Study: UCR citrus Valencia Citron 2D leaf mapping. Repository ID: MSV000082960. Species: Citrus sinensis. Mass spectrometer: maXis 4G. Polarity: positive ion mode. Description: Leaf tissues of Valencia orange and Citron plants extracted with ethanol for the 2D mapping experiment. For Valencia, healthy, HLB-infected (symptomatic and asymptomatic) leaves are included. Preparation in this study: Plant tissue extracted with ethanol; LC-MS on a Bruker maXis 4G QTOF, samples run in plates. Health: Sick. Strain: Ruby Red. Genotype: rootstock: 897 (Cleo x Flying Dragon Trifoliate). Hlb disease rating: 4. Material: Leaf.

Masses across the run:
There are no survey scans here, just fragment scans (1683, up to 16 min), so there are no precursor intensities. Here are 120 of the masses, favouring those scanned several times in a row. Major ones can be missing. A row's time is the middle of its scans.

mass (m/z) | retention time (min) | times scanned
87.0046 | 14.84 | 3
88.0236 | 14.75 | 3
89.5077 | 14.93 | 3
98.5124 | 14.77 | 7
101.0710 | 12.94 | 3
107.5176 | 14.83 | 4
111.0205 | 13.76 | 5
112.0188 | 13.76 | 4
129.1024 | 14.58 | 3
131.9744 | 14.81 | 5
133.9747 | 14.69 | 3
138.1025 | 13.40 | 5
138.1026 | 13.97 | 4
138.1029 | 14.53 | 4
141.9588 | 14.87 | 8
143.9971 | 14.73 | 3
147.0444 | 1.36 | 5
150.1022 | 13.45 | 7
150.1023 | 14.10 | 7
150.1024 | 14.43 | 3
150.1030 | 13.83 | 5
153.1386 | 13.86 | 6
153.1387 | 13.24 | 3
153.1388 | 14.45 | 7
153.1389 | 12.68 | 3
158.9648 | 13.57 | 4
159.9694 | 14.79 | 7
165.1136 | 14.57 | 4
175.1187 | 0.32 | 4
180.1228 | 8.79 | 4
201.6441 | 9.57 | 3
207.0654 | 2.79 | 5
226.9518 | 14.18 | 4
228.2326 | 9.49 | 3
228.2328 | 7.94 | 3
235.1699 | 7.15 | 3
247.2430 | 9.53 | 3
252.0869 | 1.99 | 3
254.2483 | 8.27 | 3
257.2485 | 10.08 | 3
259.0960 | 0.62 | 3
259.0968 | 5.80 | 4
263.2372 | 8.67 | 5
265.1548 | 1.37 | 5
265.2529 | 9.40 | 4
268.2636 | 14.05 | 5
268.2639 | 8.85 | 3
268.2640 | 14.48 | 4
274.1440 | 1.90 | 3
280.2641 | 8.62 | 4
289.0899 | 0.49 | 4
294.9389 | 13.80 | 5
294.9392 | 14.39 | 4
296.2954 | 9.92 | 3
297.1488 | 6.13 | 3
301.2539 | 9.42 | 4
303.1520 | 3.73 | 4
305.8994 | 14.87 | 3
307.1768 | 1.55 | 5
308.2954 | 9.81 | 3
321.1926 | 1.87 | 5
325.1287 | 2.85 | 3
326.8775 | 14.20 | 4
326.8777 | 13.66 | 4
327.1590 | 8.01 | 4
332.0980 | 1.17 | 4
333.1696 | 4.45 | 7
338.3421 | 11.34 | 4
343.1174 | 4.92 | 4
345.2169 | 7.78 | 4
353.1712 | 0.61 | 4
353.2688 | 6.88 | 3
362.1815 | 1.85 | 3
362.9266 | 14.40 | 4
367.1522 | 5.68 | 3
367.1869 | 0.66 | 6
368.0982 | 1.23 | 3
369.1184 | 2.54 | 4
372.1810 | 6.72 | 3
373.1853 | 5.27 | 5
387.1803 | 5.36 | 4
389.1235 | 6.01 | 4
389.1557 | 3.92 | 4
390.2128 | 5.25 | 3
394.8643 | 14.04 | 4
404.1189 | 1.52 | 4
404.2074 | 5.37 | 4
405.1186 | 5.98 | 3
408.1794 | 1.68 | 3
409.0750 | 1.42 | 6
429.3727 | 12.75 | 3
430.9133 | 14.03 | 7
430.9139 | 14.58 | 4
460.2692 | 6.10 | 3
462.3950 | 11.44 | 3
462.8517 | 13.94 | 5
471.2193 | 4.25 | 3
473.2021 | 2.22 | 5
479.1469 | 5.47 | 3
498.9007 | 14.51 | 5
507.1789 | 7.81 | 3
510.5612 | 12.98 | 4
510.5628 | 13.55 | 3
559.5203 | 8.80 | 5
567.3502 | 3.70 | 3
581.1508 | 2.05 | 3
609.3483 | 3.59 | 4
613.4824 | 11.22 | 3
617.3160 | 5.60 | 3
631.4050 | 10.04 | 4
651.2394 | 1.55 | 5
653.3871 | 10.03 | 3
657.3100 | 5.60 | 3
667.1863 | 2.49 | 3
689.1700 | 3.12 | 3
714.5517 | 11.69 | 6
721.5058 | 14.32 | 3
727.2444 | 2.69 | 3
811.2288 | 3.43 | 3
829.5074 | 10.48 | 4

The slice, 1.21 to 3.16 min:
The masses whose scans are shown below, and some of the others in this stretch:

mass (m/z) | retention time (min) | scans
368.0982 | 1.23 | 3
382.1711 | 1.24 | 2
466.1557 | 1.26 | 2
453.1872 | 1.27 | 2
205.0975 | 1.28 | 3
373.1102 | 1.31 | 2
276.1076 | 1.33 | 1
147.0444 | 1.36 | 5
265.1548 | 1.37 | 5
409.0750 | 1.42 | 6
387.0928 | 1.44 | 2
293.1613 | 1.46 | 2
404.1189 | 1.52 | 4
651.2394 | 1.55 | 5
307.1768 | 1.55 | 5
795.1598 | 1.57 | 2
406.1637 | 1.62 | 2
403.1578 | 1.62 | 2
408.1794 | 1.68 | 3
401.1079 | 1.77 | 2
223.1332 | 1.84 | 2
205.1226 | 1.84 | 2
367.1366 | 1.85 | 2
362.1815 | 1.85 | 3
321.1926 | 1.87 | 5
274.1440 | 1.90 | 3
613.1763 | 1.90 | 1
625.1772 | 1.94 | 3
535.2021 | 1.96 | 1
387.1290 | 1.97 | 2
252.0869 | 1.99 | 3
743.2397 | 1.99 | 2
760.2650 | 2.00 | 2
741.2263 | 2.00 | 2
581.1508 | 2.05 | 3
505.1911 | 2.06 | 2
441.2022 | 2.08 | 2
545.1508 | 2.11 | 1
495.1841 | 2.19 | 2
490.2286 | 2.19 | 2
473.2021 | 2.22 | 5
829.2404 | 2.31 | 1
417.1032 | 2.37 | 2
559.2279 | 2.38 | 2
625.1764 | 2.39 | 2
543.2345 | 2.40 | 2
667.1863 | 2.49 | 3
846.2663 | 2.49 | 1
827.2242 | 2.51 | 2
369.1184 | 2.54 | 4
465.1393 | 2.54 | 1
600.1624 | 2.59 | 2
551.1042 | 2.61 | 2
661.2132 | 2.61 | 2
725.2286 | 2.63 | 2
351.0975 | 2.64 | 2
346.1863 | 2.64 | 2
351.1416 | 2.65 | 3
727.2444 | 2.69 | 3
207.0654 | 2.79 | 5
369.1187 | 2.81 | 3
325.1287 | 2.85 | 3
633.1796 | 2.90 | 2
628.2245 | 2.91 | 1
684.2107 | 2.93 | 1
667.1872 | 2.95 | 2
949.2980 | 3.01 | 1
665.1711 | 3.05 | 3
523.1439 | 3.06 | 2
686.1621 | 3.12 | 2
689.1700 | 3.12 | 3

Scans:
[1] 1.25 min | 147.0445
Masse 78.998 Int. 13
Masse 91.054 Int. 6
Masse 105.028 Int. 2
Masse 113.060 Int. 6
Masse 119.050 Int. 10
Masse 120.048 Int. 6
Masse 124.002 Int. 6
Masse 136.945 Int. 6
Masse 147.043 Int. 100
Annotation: Best ion formula, uncertain: C9H7O2+.

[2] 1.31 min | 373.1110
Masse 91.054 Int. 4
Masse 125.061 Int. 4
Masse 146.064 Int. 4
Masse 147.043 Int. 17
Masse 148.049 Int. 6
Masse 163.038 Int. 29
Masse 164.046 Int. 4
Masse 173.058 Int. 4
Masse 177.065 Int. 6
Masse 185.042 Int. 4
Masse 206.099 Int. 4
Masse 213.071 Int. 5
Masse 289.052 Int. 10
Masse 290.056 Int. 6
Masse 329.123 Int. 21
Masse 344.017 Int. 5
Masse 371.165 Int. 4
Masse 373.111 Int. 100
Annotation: Best ion formula, uncertain: C18H15F2N4O3+.
Peak assignments:
  m/z 373.111 C18H15F2N4O3+ (precursor)
  m/z 329.123 C17H15F2N4O+ (CO2 lost)
  m/z 185.042 C9H7F2O2+
  m/z 177.065 C9H9N2O2+
  m/z 163.038 C9H7O3+
  m/z 147.043 C9H7O2+
  m/z 91.054 C7H7+

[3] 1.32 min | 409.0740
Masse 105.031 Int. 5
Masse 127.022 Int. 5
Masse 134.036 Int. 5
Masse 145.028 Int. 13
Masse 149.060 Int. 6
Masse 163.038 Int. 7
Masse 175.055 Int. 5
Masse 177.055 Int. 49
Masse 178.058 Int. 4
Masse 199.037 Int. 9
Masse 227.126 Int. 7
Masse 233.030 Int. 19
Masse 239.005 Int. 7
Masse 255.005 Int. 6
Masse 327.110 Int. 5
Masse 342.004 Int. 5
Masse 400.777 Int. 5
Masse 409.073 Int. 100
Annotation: Best ion formula, uncertain: C16H18NaO11+.
Ranked candidates for C16H18O11 [M+Na]+:
  0.15 O-Feruloylgalactaric acid, COc1cc(C=CC(=O)OC(C(=O)O)C(O)C(O)C(O)C(=O)O)ccc1O
  0.85 not listed
Peak assignments:
  m/z 409.073 C16H18NaO11+ (precursor)
  m/z 239.005 C6H7O10+
  m/z 233.030 C8H9O8+
  m/z 199.037 C10H8NaO3+
  m/z 177.055 C10H9O3+
  m/z 149.060 C9H9O2+
  m/z 145.028 C9H5O2+
  m/z 105.031 C5H6NaO+

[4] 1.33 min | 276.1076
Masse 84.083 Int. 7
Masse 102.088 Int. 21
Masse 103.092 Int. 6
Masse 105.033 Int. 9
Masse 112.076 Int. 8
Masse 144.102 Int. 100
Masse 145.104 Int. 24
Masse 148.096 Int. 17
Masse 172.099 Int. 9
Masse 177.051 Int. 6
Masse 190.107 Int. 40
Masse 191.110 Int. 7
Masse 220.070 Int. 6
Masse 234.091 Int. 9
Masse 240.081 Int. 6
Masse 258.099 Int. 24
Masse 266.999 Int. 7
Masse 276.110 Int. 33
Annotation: Likely formula C11H17NO7 ([M+H]+, ion C11H18NO7+). Likely class: Carboxylic acids and derivatives.
Peak assignments:
  m/z 276.110 C11H18NO7+ (precursor)
  m/z 258.099 C11H16NO6+ (H2O lost)
  m/z 190.107 C8H16NO4+ (C3H2O3 lost)
  m/z 148.096 C6H14NO3+
  m/z 144.102 C7H14NO2+
  m/z 112.076 C6H10NO+
  m/z 105.033 C7H5O+

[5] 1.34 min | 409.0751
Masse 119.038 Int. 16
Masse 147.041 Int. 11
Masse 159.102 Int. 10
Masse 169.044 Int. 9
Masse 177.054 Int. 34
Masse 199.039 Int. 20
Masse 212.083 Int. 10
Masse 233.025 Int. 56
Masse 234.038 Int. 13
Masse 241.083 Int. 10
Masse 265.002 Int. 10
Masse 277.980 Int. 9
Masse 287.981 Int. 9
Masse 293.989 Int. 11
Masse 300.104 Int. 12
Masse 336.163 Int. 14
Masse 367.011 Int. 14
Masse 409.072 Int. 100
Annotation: Ion formula C16H18NaO11+; adduct and structure open. A better scan would help confirm this.

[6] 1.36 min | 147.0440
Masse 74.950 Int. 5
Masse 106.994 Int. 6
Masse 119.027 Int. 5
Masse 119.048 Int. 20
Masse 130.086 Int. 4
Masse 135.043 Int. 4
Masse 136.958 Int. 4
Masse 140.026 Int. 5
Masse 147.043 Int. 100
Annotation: Best ion formula, uncertain: C9H7O2+.

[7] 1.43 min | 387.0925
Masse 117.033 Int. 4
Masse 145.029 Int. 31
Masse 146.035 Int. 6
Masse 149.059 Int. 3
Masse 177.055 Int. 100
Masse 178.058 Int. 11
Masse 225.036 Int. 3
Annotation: Likely formula C16H18O11 ([M+H]+, ion C16H19O11+).
Peak assignments:
  m/z 177.055 C10H9O3+
  m/z 145.029 C9H5O2+

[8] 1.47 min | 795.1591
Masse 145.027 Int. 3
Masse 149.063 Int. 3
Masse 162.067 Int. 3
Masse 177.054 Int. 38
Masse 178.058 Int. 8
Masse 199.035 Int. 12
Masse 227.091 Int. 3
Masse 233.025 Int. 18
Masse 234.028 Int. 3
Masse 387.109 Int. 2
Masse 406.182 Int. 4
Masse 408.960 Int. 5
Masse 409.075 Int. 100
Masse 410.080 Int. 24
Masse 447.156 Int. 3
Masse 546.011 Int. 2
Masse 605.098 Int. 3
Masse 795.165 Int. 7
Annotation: Ion formula C32H36NaO22+; adduct and structure open. Likely class: Organooxygen compounds.
Peak assignments:
  m/z 795.165 C32H36NaO22+ (precursor)
  m/z 233.025 C6H10NaO8+
  m/z 199.035 C10H8NaO3+
  m/z 177.054 C10H9O3+

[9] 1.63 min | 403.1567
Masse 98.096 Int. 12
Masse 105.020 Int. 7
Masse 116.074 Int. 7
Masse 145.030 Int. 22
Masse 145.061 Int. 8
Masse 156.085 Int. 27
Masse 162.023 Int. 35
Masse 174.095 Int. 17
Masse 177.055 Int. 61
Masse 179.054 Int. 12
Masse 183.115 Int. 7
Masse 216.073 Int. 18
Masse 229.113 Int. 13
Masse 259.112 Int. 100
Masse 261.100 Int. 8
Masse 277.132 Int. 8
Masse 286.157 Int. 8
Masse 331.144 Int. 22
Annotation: Small ions: 98.096 C6H12N+. No formula scored well. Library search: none.

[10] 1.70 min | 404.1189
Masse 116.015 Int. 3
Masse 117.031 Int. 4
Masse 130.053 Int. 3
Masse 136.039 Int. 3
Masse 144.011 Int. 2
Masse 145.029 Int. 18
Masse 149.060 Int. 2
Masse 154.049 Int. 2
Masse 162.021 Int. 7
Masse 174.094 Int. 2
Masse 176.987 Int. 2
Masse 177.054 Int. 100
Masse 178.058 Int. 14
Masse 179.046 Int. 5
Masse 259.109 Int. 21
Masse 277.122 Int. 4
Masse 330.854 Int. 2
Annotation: This mass peaks at the same time as that of scan 7, and together they fit one molecule, C16H18O11, as [M+H]+ there and [M+NH4]+ here. [M+NH4]+ of C16H18O11; probably O-Feruloylgalactaric acid, COc1cc(C=CC(=O)OC(C(=O)O)C(O)C(O)C(O)C(=O)O)ccc1O or a near isomer. Another ion of the same compound would help confirm this.
Peak assignments:
  m/z 177.054 C10H9O3+
  m/z 145.029 C9H5O2+

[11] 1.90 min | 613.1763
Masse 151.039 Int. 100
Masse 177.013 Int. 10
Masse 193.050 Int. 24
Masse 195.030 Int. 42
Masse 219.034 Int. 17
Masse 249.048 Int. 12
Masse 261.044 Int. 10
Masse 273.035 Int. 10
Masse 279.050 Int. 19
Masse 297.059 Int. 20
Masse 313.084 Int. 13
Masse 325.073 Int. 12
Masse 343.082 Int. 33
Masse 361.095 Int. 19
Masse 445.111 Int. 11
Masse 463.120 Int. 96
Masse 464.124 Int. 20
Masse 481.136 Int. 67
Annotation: Likely formula C27H32O16 ([M+H]+, ion C27H33O16+).
Peak assignments:
  m/z 481.136 C22H25O12+
  m/z 463.120 C22H23O11+
  m/z 445.111 C22H21O10+
  m/z 361.095 C11H21O13+
  m/z 343.082 C18H15O7+
  m/z 325.073 C11H17O11+
  m/z 313.084 C21H13O3+
  m/z 297.059 C13H13O8+
  m/z 279.050 C13H11O7+
  m/z 261.044 C6H13O11+
  m/z 195.030 C9H7O5+
  m/z 193.050 C10H9O4+
  m/z 151.039 C8H7O3+

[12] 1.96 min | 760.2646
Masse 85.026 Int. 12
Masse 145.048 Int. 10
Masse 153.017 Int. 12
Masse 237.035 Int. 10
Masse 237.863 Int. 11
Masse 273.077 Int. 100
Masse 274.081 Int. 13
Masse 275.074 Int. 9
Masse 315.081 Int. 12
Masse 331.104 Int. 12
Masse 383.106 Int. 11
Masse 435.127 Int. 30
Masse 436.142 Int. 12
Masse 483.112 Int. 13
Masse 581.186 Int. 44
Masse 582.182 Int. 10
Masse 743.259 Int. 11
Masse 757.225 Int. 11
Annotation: Likely formula C33H42O19 ([M+NH4]+, ion C33H46NO19+).
Peak assignments:
  m/z 581.186 C27H33O14+
  m/z 483.112 C21H23O13+
  m/z 436.142 C17H26NO12+
  m/z 435.127 C21H23O10+
  m/z 275.074 C11H15O8+
  m/z 273.077 C15H13O5+
  m/z 145.048 C6H9O4+

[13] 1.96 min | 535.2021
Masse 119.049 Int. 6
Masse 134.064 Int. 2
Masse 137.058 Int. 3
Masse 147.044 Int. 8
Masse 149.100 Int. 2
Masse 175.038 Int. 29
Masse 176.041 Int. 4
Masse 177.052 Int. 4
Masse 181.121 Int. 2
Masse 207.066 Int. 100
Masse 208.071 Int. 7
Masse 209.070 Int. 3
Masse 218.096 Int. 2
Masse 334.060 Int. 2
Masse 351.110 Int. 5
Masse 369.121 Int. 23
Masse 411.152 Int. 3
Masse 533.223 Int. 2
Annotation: Likely formula C23H34O14 ([M+H]+, ion C23H35O14+).
Ranked candidates for C23H34O14 [M+H]+:
  0.20 COc1cc(C=CC(=O)OCC2OC(OCC(O)C(O)C(O)C(C)O)C(O)C(O)C2O)cc(OC)c1O (in silico)
  0.80 not listed
Peak assignments:
  m/z 369.121 C17H21O9+
  m/z 351.110 C10H23O13+
  m/z 207.066 C11H11O4+
  m/z 175.038 C10H7O3+
  m/z 147.044 C9H7O2+
  m/z 119.049 C8H7O+

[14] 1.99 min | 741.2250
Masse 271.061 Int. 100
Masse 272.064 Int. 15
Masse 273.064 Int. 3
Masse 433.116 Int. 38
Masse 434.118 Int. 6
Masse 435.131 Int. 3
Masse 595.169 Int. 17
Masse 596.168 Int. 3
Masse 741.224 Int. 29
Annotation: Ion formula C33H41O19+; adduct and structure open. Likely class: Flavonoids.
Ranked candidates:
  0.15 Pelargonidin 3-robinobioside-5-glucoside, CC1OC(OCC2OC(Oc3cc4c(OC5OC(CO)C(O)C(O)C5O)cc(O)cc4[o+]c3-c3ccc(O)cc3)C(O)C(O)C2O)C(O)C(O)C1O as [M]+
  0.06 CC1OC(OC2C(Oc3cc(O)c4c(=O)cc(-c5ccc(OC6OC(CO)C(O)C(O)C6O)cc5)oc4c3)OC(CO)C(O)C2O)C(O)C(O)C1O as [M+H]+
  0.03 CC1OC(OCC2OC(Oc3cc4c(O)cc(OC5OC(CO)C(O)C(O)C5O)cc4[o+]c3-c3ccc(O)cc3)C(O)C(O)C2O)C(O)C(O)C1O as [M]+
  0.76 not listed
Peak assignments:
  m/z 741.224 C33H41O19+ (precursor)
  m/z 595.169 C27H31O15+
  m/z 271.061 C15H11O5+

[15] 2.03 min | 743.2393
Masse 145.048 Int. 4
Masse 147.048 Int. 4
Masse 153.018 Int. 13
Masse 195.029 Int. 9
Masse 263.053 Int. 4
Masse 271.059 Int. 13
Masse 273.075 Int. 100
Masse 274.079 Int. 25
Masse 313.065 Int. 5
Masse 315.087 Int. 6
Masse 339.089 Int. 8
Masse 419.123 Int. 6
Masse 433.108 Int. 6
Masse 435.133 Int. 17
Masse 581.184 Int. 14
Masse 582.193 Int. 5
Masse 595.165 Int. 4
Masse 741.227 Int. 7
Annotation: Appears at about the same time as scan 12, and the two masses fit one molecule, C33H42O19, as [M+NH4]+ there and [M+H]+ here. So this ion is probably C33H43O19+.
Peak assignments:
  m/z 581.184 C27H33O14+
  m/z 435.133 C14H27O15+
  m/z 315.087 C17H15O6+
  m/z 273.075 C15H13O5+
  m/z 271.059 C15H11O5+
  m/z 263.053 C13H11O6+
  m/z 195.029 C9H7O5+
  m/z 153.018 C7H5O4+

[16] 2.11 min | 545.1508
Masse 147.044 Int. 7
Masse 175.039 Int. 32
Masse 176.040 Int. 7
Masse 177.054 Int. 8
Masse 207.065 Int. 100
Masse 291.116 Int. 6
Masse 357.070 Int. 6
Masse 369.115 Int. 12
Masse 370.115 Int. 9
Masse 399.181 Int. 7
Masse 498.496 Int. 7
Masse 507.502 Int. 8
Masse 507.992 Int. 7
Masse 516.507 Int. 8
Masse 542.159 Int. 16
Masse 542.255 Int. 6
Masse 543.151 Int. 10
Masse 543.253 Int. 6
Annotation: Ion formula C23H29O15+; adduct and structure open.
Peak assignments:
  m/z 369.115 C17H21O9+
  m/z 207.065 C11H11O4+
  m/z 177.054 C10H9O3+
  m/z 175.039 C10H7O3+
  m/z 147.044 C9H7O2+

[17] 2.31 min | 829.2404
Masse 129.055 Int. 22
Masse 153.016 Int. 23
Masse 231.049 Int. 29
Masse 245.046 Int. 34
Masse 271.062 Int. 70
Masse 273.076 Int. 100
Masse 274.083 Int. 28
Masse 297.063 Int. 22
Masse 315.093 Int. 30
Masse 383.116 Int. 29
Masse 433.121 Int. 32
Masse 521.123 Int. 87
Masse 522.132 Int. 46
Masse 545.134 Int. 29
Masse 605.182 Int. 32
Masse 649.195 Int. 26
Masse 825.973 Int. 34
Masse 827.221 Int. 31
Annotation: Likely formula C36H44O22 ([M+H]+, ion C36H45O22+).
Ranked candidates for C36H44O22 [M+H]+:
  0.33 CC1OC(OC2C(Oc3cc(O)c4c(c3)OC(c3ccc(OC5OC(CO)C(O)C(O)C5O)cc3)CC4=O)OC(COC(=O)CC(=O)O)C(O)C2O)C(O)C(O)C1O
  0.67 not listed
Peak assignments:
  m/z 545.134 C19H29O18+
  m/z 521.123 C13H29O21+
  m/z 383.116 C14H23O12+
  m/z 315.093 C10H19O11+
  m/z 297.063 C13H13O8+
  m/z 273.076 C15H13O5+
  m/z 271.062 C15H11O5+
  m/z 245.046 C13H9O5+
  m/z 231.049 C9H11O7+
  m/z 129.055 C6H9O3+

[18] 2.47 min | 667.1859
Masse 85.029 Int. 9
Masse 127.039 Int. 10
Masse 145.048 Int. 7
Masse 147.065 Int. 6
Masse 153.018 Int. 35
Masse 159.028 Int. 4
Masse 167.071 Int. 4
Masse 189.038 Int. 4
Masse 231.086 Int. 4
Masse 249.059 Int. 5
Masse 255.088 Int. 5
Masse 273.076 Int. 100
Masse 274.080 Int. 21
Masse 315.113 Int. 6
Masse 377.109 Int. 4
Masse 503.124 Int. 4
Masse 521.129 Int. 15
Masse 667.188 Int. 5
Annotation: Ion formula C30H35O17+; adduct and structure open. Likely class: Flavonoids.
Peak assignments:
  m/z 667.188 C30H35O17+ (precursor)
  m/z 521.129 C24H25O13+
  m/z 377.109 C15H21O11+
  m/z 273.076 C15H13O5+
  m/z 255.088 C12H15O6+
  m/z 249.059 C9H13O8+
  m/z 189.038 C7H9O6+
  m/z 159.028 C6H7O5+
  m/z 153.018 C7H5O4+
  m/z 147.065 C6H11O4+
  m/z 145.048 C6H9O4+
  m/z 127.039 C6H7O3+
  m/z 85.029 C4H5O2+

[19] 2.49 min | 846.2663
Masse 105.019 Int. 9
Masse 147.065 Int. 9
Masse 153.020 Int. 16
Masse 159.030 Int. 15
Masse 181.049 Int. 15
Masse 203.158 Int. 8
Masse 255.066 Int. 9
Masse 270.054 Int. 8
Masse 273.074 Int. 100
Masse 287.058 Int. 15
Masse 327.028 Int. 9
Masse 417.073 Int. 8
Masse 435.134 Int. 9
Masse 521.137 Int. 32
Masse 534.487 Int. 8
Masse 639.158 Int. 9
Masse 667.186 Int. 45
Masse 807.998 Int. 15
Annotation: Best ion formula, uncertain: C36H48NO22+.
Peak assignments:
  m/z 667.186 C30H35O17+
  m/z 287.058 C8H15O11+
  m/z 273.074 C15H13O5+
  m/z 255.066 C15H11O4+
  m/z 181.049 C9H9O4+
  m/z 159.030 C6H7O5+
  m/z 147.065 C6H11O4+
  m/z 105.019 C3H5O4+

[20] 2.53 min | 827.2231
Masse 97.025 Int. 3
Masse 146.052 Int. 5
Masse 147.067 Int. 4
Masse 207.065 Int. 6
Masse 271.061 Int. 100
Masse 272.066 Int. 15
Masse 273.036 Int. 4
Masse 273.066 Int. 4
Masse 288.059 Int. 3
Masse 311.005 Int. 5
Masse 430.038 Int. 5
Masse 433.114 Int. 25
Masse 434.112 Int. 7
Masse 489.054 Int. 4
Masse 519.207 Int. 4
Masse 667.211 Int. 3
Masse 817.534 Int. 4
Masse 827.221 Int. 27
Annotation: Likely formula C36H42O22 ([M+H]+, ion C36H43O22+).
Peak assignments:
  m/z 827.221 C36H43O22+ (precursor)
  m/z 519.207 C23H35O13+
  m/z 433.114 C21H21O10+
  m/z 311.005 C12H7O10+
  m/z 271.061 C15H11O5+
  m/z 207.065 C11H11O4+

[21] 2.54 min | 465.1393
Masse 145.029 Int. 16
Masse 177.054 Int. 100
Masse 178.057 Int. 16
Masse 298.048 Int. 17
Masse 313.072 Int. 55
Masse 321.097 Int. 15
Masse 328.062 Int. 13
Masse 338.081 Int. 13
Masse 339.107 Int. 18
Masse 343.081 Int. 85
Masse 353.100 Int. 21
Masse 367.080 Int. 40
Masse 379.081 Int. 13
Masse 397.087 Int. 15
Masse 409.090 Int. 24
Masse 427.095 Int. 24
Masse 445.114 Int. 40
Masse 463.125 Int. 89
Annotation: Likely formula C22H24O11 ([M+H]+, ion C22H25O11+).
Peak assignments:
  m/z 379.081 C21H15O7+
  m/z 367.080 C20H15O7+
  m/z 353.100 C20H17O6+
  m/z 343.081 C18H15O7+
  m/z 339.107 C16H19O8+
  m/z 321.097 C16H17O7+
  m/z 313.072 C17H13O6+
  m/z 177.054 C10H9O3+
  m/z 145.029 C9H5O2+

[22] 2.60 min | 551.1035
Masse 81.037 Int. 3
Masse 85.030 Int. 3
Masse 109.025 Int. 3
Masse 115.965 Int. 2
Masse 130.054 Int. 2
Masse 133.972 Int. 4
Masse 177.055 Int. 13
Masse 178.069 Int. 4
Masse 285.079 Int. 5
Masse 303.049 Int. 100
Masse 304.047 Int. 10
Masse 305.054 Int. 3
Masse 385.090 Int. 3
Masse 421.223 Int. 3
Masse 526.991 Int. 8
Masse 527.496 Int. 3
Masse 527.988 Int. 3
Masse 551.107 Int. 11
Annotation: Ion formula C24H23O15+; adduct and structure open. Likely class: Flavonoids.
Peak assignments:
  m/z 551.107 C24H23O15+ (precursor)
  m/z 303.049 C15H11O7+
  m/z 177.055 C10H9O3+

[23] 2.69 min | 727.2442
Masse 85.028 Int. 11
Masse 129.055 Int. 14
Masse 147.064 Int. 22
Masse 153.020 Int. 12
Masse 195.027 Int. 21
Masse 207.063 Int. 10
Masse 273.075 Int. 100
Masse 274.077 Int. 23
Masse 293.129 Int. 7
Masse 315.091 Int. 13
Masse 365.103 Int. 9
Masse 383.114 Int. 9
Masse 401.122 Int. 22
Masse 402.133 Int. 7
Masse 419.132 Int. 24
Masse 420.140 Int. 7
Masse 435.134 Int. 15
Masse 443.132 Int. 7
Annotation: Likely formula C33H42O18 ([M+H]+, ion C33H43O18+). Likely class: Flavonoids.
Ranked candidates for C33H42O18 [M+H]+:
  0.16 Naringin 6''-rhamnoside, CC1OC(OCC2OC(Oc3cc(O)c4c(c3)OC(c3ccc(O)cc3)CC4=O)C(OC3OC(C)C(O)C(O)C3O)C(O)C2O)C(O)C(O)C1O
  0.04 CC1OC(OC2C(OC3C(Oc4cc(O)c5c(c4)OC(c4ccc(O)cc4)CC5=O)OC(CO)C(O)C3O)OC(C)C(O)C2O)C(O)C(O)C1O (in silico)
  0.80 not listed
Peak assignments:
  m/z 443.132 C23H23O9+
  m/z 435.134 C14H27O15+
  m/z 419.132 C21H23O9+
  m/z 401.122 C21H21O8+
  m/z 383.114 C21H19O7+
  m/z 365.103 C21H17O6+
  m/z 315.091 C10H19O11+
  m/z 273.075 C15H13O5+
  m/z 207.063 C11H11O4+
  m/z 195.027 C9H7O5+
  m/z 147.064 C6H11O4+
  m/z 129.055 C6H9O3+
  m/z 85.028 C4H5O2+

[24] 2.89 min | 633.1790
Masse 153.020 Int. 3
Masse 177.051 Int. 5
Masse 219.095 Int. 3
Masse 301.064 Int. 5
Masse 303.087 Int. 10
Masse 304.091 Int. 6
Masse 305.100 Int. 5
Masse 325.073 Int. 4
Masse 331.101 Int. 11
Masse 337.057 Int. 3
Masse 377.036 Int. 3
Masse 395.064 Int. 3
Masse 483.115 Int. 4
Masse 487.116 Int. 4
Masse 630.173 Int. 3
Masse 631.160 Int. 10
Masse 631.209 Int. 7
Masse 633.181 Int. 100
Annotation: Neohesperidin, COc1ccc(C2CC(=O)c3c(O)cc(OC4OC(CO)C(O)C(O)C4OC4OC(C)C(O)C(O)C4O)cc3O2)cc1O or a close isomer (C28H34O15, [M+Na]+).
Ranked candidates for C28H34O15 [M+Na]+:
  0.46 Neohesperidin, COc1ccc(C2CC(=O)c3c(O)cc(OC4OC(CO)C(O)C(O)C4OC4OC(C)C(O)C(O)C4O)cc3O2)cc1O
  0.14 Hesperidin, COc1ccc(C2CC(=O)c3c(O)cc(OC4OC(COC5OC(C)C(O)C(O)C5O)C(O)C(O)C4O)cc3O2)cc1O
  0.08 COc1ccc(C=CC(=O)c2c(O)cc(OC3OC(CO)C(O)C(O)C3OC3OC(C)C(O)C(O)C3O)cc2O)cc1O
  0.08 COc1cc(C2CC(=O)c3c(O)cc(OC4OC(CO)C(O)C(O)C4OC4OC(C)C(O)C(O)C4O)cc3O2)ccc1O
  0.03 COc1cc(O)cc(C2CC(=O)c3c(O)cc(OC4OC(CO)C(O)C(O)C4OC4OC(C)C(O)C(O)C4O)cc3O2)c1
  0.21 not listed
Peak assignments:
  m/z 633.181 C28H34NaO15+ (precursor)
  m/z 487.116 C22H24NaO11+
  m/z 483.115 C21H23O13+
  m/z 395.064 C17H15O11+
  m/z 337.057 C15H13O9+
  m/z 303.087 C16H15O6+
  m/z 177.051 C8H10NaO3+

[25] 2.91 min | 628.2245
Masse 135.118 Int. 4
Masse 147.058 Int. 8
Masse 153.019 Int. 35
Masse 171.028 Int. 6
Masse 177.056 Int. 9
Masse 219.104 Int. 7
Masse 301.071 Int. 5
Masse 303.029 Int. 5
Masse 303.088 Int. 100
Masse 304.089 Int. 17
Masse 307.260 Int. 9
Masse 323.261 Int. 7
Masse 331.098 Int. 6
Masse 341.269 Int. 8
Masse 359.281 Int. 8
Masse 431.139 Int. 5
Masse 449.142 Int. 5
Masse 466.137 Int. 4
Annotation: Appears at about the same time as scan 24, and the two masses fit one molecule, C28H34O15, as [M+Na]+ there and [M+NH4]+ here. From this scan alone: Hesperidin, COc1ccc(C2CC(=O)c3c(O)cc(OC4OC(COC5OC(C)C(O)C(O)C5O)C(O)C(O)C4O)cc3O2)cc1O or a close isomer (C28H34O15, [M+NH4]+).
Ranked candidates for C28H34O15 [M+NH4]+:
  0.23 Hesperidin, COc1ccc(C2CC(=O)c3c(O)cc(OC4OC(COC5OC(C)C(O)C(O)C5O)C(O)C(O)C4O)cc3O2)cc1O
  0.14 Neohesperidin, COc1ccc(C2CC(=O)c3c(O)cc(OC4OC(CO)C(O)C(O)C4OC4OC(C)C(O)C(O)C4O)cc3O2)cc1O
  0.04 Clematin, COc1cc(C2CC(=O)c3c(O)cc(OC4OC(COC5OC(C)C(O)C(O)C5O)C(O)C(O)C4O)cc3O2)ccc1O
  0.59 not listed
Peak assignments:
  m/z 466.137 C21H24NO11+
  m/z 449.142 C22H25O10+
  m/z 431.139 C15H27O14+
  m/z 331.098 C21H15O4+
  m/z 303.088 C16H15O6+
  m/z 301.071 C16H13O6+
  m/z 171.028 C7H7O5+
  m/z 153.019 C7H5O4+

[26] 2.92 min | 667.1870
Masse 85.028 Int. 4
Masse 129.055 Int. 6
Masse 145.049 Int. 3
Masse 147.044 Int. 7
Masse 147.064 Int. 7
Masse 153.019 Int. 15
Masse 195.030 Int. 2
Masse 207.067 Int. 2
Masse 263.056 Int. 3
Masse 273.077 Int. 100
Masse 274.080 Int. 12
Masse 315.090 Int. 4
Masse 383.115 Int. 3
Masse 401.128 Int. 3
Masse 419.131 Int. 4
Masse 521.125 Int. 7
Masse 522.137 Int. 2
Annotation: [M+H]+ of C30H34O17; a weak lead is 6''-O-Malonylnaringin, CC1OC(OC2C(Oc3cc(O)c4c(c3)OC(c3ccc(O)cc3)CC4=O)OC(COC(=O)CC(=O)O)C(O)C2O)C(O)C(O)C1O or something close to it. Likely class: Flavonoids.
Ranked candidates for C30H34O17 [M+H]+:
  0.34 6''-O-Malonylnaringin, CC1OC(OC2C(Oc3cc(O)c4c(c3)OC(c3ccc(O)cc3)CC4=O)OC(COC(=O)CC(=O)O)C(O)C2O)C(O)C(O)C1O
  0.66 not listed
Peak assignments:
  m/z 521.125 C24H25O13+
  m/z 419.131 C21H23O9+
  m/z 273.077 C15H13O5+
  m/z 153.019 C7H5O4+
  m/z 147.064 C6H11O4+
  m/z 147.044 C9H7O2+
  m/z 129.055 C6H9O3+
  m/z 85.028 C4H5O2+

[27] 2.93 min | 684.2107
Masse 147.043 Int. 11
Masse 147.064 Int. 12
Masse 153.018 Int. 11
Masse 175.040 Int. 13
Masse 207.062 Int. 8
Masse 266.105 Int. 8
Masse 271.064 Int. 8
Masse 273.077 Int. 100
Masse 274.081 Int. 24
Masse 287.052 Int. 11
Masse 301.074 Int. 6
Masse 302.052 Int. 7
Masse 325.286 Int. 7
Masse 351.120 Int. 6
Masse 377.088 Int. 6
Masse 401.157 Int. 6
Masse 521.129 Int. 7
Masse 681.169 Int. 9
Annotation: Appears at about the same time as scan 26, and the two masses fit one molecule, C30H34O17, as [M+H]+ there and [M+NH4]+ here. That would make the ion C30H38NO17+.
Ranked candidates for C30H34O17 [M+NH4]+:
  0.19 6''-O-Malonylnaringin, CC1OC(OC2C(Oc3cc(O)c4c(c3)OC(c3ccc(O)cc3)CC4=O)OC(COC(=O)CC(=O)O)C(O)C2O)C(O)C(O)C1O
  0.81 not listed
Peak assignments:
  m/z 521.129 C24H25O13+
  m/z 401.157 C22H25O7+
  m/z 377.088 C18H17O9+
  m/z 351.120 C21H19O5+
  m/z 302.052 C11H12NO9+
  m/z 301.074 C9H17O11+
  m/z 287.052 C15H11O6+
  m/z 273.077 C15H13O5+
  m/z 271.064 C8H15O10+
  m/z 175.040 C10H7O3+
  m/z 153.018 C7H5O4+
  m/z 147.064 C6H11O4+
  m/z 147.043 C9H7O2+

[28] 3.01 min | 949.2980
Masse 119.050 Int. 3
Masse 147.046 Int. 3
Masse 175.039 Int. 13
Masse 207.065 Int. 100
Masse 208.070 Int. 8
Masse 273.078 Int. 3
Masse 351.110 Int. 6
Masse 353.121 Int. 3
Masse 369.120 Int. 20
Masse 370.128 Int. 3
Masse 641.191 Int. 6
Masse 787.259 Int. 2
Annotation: Likely formula C44H52O23 ([M+H]+, ion C44H53O23+).
Peak assignments:
  m/z 369.120 C17H21O9+
  m/z 207.065 C11H11O4+
  m/z 175.039 C10H7O3+

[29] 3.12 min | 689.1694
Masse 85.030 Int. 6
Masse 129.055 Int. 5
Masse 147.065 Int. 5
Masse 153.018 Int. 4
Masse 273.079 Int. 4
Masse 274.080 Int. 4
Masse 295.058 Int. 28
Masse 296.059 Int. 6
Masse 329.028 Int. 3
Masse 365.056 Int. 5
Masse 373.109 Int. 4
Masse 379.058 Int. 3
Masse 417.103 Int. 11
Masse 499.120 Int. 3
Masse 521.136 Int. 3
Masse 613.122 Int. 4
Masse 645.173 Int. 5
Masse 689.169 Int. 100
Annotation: Likely formula C30H34O17 ([M+Na]+, ion C30H34NaO17+). Likely class: Flavonoids.
Ranked candidates for C30H34O17 [M+Na]+:
  0.44 6''-O-Malonylnaringin, CC1OC(OC2C(Oc3cc(O)c4c(c3)OC(c3ccc(O)cc3)CC4=O)OC(COC(=O)CC(=O)O)C(O)C2O)C(O)C(O)C1O
  0.56 not listed
Peak assignments:
  m/z 689.169 C30H34NaO17+ (precursor)
  m/z 645.173 C29H34NaO15+ (CO2 lost)
  m/z 521.136 C26H26NaO10+
  m/z 273.079 C8H17O10+
  m/z 153.018 C7H5O4+
  m/z 147.065 C6H11O4+
  m/z 129.055 C6H9O3+
  m/z 85.030 C4H5O2+

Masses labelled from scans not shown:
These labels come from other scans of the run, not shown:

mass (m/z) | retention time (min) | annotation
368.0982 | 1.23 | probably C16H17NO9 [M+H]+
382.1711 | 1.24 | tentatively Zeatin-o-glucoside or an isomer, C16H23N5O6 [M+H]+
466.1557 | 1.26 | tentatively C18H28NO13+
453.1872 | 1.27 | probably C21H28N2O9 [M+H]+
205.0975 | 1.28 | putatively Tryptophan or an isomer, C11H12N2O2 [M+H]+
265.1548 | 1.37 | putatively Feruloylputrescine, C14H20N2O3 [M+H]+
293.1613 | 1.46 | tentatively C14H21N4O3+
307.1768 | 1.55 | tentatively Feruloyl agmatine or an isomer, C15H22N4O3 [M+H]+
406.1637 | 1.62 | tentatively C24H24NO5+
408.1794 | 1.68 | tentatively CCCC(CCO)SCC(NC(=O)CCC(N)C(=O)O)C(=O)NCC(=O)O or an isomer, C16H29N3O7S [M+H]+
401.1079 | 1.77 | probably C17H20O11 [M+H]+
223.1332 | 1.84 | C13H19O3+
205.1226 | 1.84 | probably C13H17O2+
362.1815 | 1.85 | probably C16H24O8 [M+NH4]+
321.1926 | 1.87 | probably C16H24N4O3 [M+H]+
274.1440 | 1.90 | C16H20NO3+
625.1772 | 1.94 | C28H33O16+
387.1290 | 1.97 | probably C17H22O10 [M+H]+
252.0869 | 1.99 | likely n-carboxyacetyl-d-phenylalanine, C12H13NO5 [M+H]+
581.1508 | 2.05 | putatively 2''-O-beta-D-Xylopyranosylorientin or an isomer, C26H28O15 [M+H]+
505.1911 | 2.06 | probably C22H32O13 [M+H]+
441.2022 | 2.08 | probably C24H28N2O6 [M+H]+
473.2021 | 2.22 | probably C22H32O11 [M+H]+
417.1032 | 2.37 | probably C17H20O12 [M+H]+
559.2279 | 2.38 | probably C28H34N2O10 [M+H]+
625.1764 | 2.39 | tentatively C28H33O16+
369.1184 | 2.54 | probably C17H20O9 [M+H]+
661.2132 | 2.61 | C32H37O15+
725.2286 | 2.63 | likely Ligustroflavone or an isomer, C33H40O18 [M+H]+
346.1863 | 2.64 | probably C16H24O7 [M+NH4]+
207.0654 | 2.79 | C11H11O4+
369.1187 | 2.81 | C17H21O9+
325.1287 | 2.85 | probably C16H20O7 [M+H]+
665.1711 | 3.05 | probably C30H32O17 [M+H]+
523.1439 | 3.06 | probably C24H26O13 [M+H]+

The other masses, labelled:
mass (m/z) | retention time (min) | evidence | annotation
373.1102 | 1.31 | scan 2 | tentatively C18H15F2N4O3+
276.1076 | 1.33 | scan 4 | probably C11H17NO7 [M+H]+
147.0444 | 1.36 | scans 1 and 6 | tentatively C9H7O2+
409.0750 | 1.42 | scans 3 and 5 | tentatively C16H18NaO11+
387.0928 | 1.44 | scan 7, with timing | probably [M+H]+ of the molecule that gives 404.1189 (likely O-Feruloylgalactaric acid or an isomer)
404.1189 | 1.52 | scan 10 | likely O-Feruloylgalactaric acid or an isomer, C16H18O11 [M+NH4]+
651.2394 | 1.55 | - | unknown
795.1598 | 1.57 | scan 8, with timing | probably [2M+Na]+ of the molecule that gives 404.1189 (likely O-Feruloylgalactaric acid or an isomer)
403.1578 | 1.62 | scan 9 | unknown
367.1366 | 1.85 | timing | probably [M+Na]+ of the molecule that gives 362.1815 (C16H24O8)
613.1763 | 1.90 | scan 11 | probably C27H32O16 [M+H]+
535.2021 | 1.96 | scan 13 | probably C23H34O14 [M+H]+
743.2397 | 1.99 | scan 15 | probably C33H42O19 [M+H]+
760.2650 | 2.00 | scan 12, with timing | probably [M+NH4]+ of the molecule that gives 743.2397 (C33H42O19)
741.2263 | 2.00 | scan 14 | C33H41O19+
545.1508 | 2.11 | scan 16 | C23H29O15+
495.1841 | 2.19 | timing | probably [M+Na]+ of the molecule that gives 473.2021 (C22H32O11)
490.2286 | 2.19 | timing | probably [M+NH4]+ of the molecule that gives 473.2021 (C22H32O11)
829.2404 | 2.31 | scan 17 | probably C36H44O22 [M+H]+
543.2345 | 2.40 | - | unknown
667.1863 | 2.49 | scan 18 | C30H35O17+
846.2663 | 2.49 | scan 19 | tentatively C36H48NO22+
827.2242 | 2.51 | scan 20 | probably C36H42O22 [M+H]+
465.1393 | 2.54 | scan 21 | probably C22H24O11 [M+H]+
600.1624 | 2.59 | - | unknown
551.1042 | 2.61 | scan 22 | C24H23O15+
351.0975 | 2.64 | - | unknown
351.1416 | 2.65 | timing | probably [M+Na]+ of the molecule that gives 346.1863 (C16H24O7)
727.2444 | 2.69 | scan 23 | probably C33H42O18 [M+H]+
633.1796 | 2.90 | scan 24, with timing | Neohesperidin or an isomer, C28H34O15 [M+Na]+, though it may just be [M+Na]+ of the molecule that gives 628.2245 (Hesperidin or an isomer)
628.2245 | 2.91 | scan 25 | Hesperidin or an isomer, C28H34O15 [M+NH4]+
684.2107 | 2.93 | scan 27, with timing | probably [M+NH4]+ of the molecule that gives 667.1872 (tentatively 6''-O-Malonylnaringin or an isomer)
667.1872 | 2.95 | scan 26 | tentatively 6''-O-Malonylnaringin or an isomer, C30H34O17 [M+H]+
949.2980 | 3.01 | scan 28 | probably C44H52O23 [M+H]+
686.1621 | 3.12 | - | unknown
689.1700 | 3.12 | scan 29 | probably C30H34O17 [M+Na]+

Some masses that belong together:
- At 1.52 min, 3 masses probably come from one molecule, likely O-Feruloylgalactaric acid or an isomer (C16H18O11): 404.1189 [M+NH4]+, 387.0928 [M+H]+ and 795.1598 [2M+Na]+.
- At 1.85 min, 2 masses probably come from one molecule, C16H24O8: 362.1815 [M+NH4]+ and 367.1366 [M+Na]+.
- At 1.99 min, 2 masses probably come from one molecule, C33H42O19: 743.2397 [M+H]+ and 760.2650 [M+NH4]+.
- At 2.22 min, 3 masses probably come from one molecule, C22H32O11: 473.2021 [M+H]+, 495.1841 [M+Na]+ and 490.2286 [M+NH4]+.
- At 2.64 min, 2 masses probably come from one molecule, C16H24O7: 346.1863 [M+NH4]+ and 351.1416 [M+Na]+.
- At 2.95 min, 2 masses probably come from one molecule, tentatively 6''-O-Malonylnaringin or an isomer (C30H34O17): 667.1872 [M+H]+ and 684.2107 [M+NH4]+.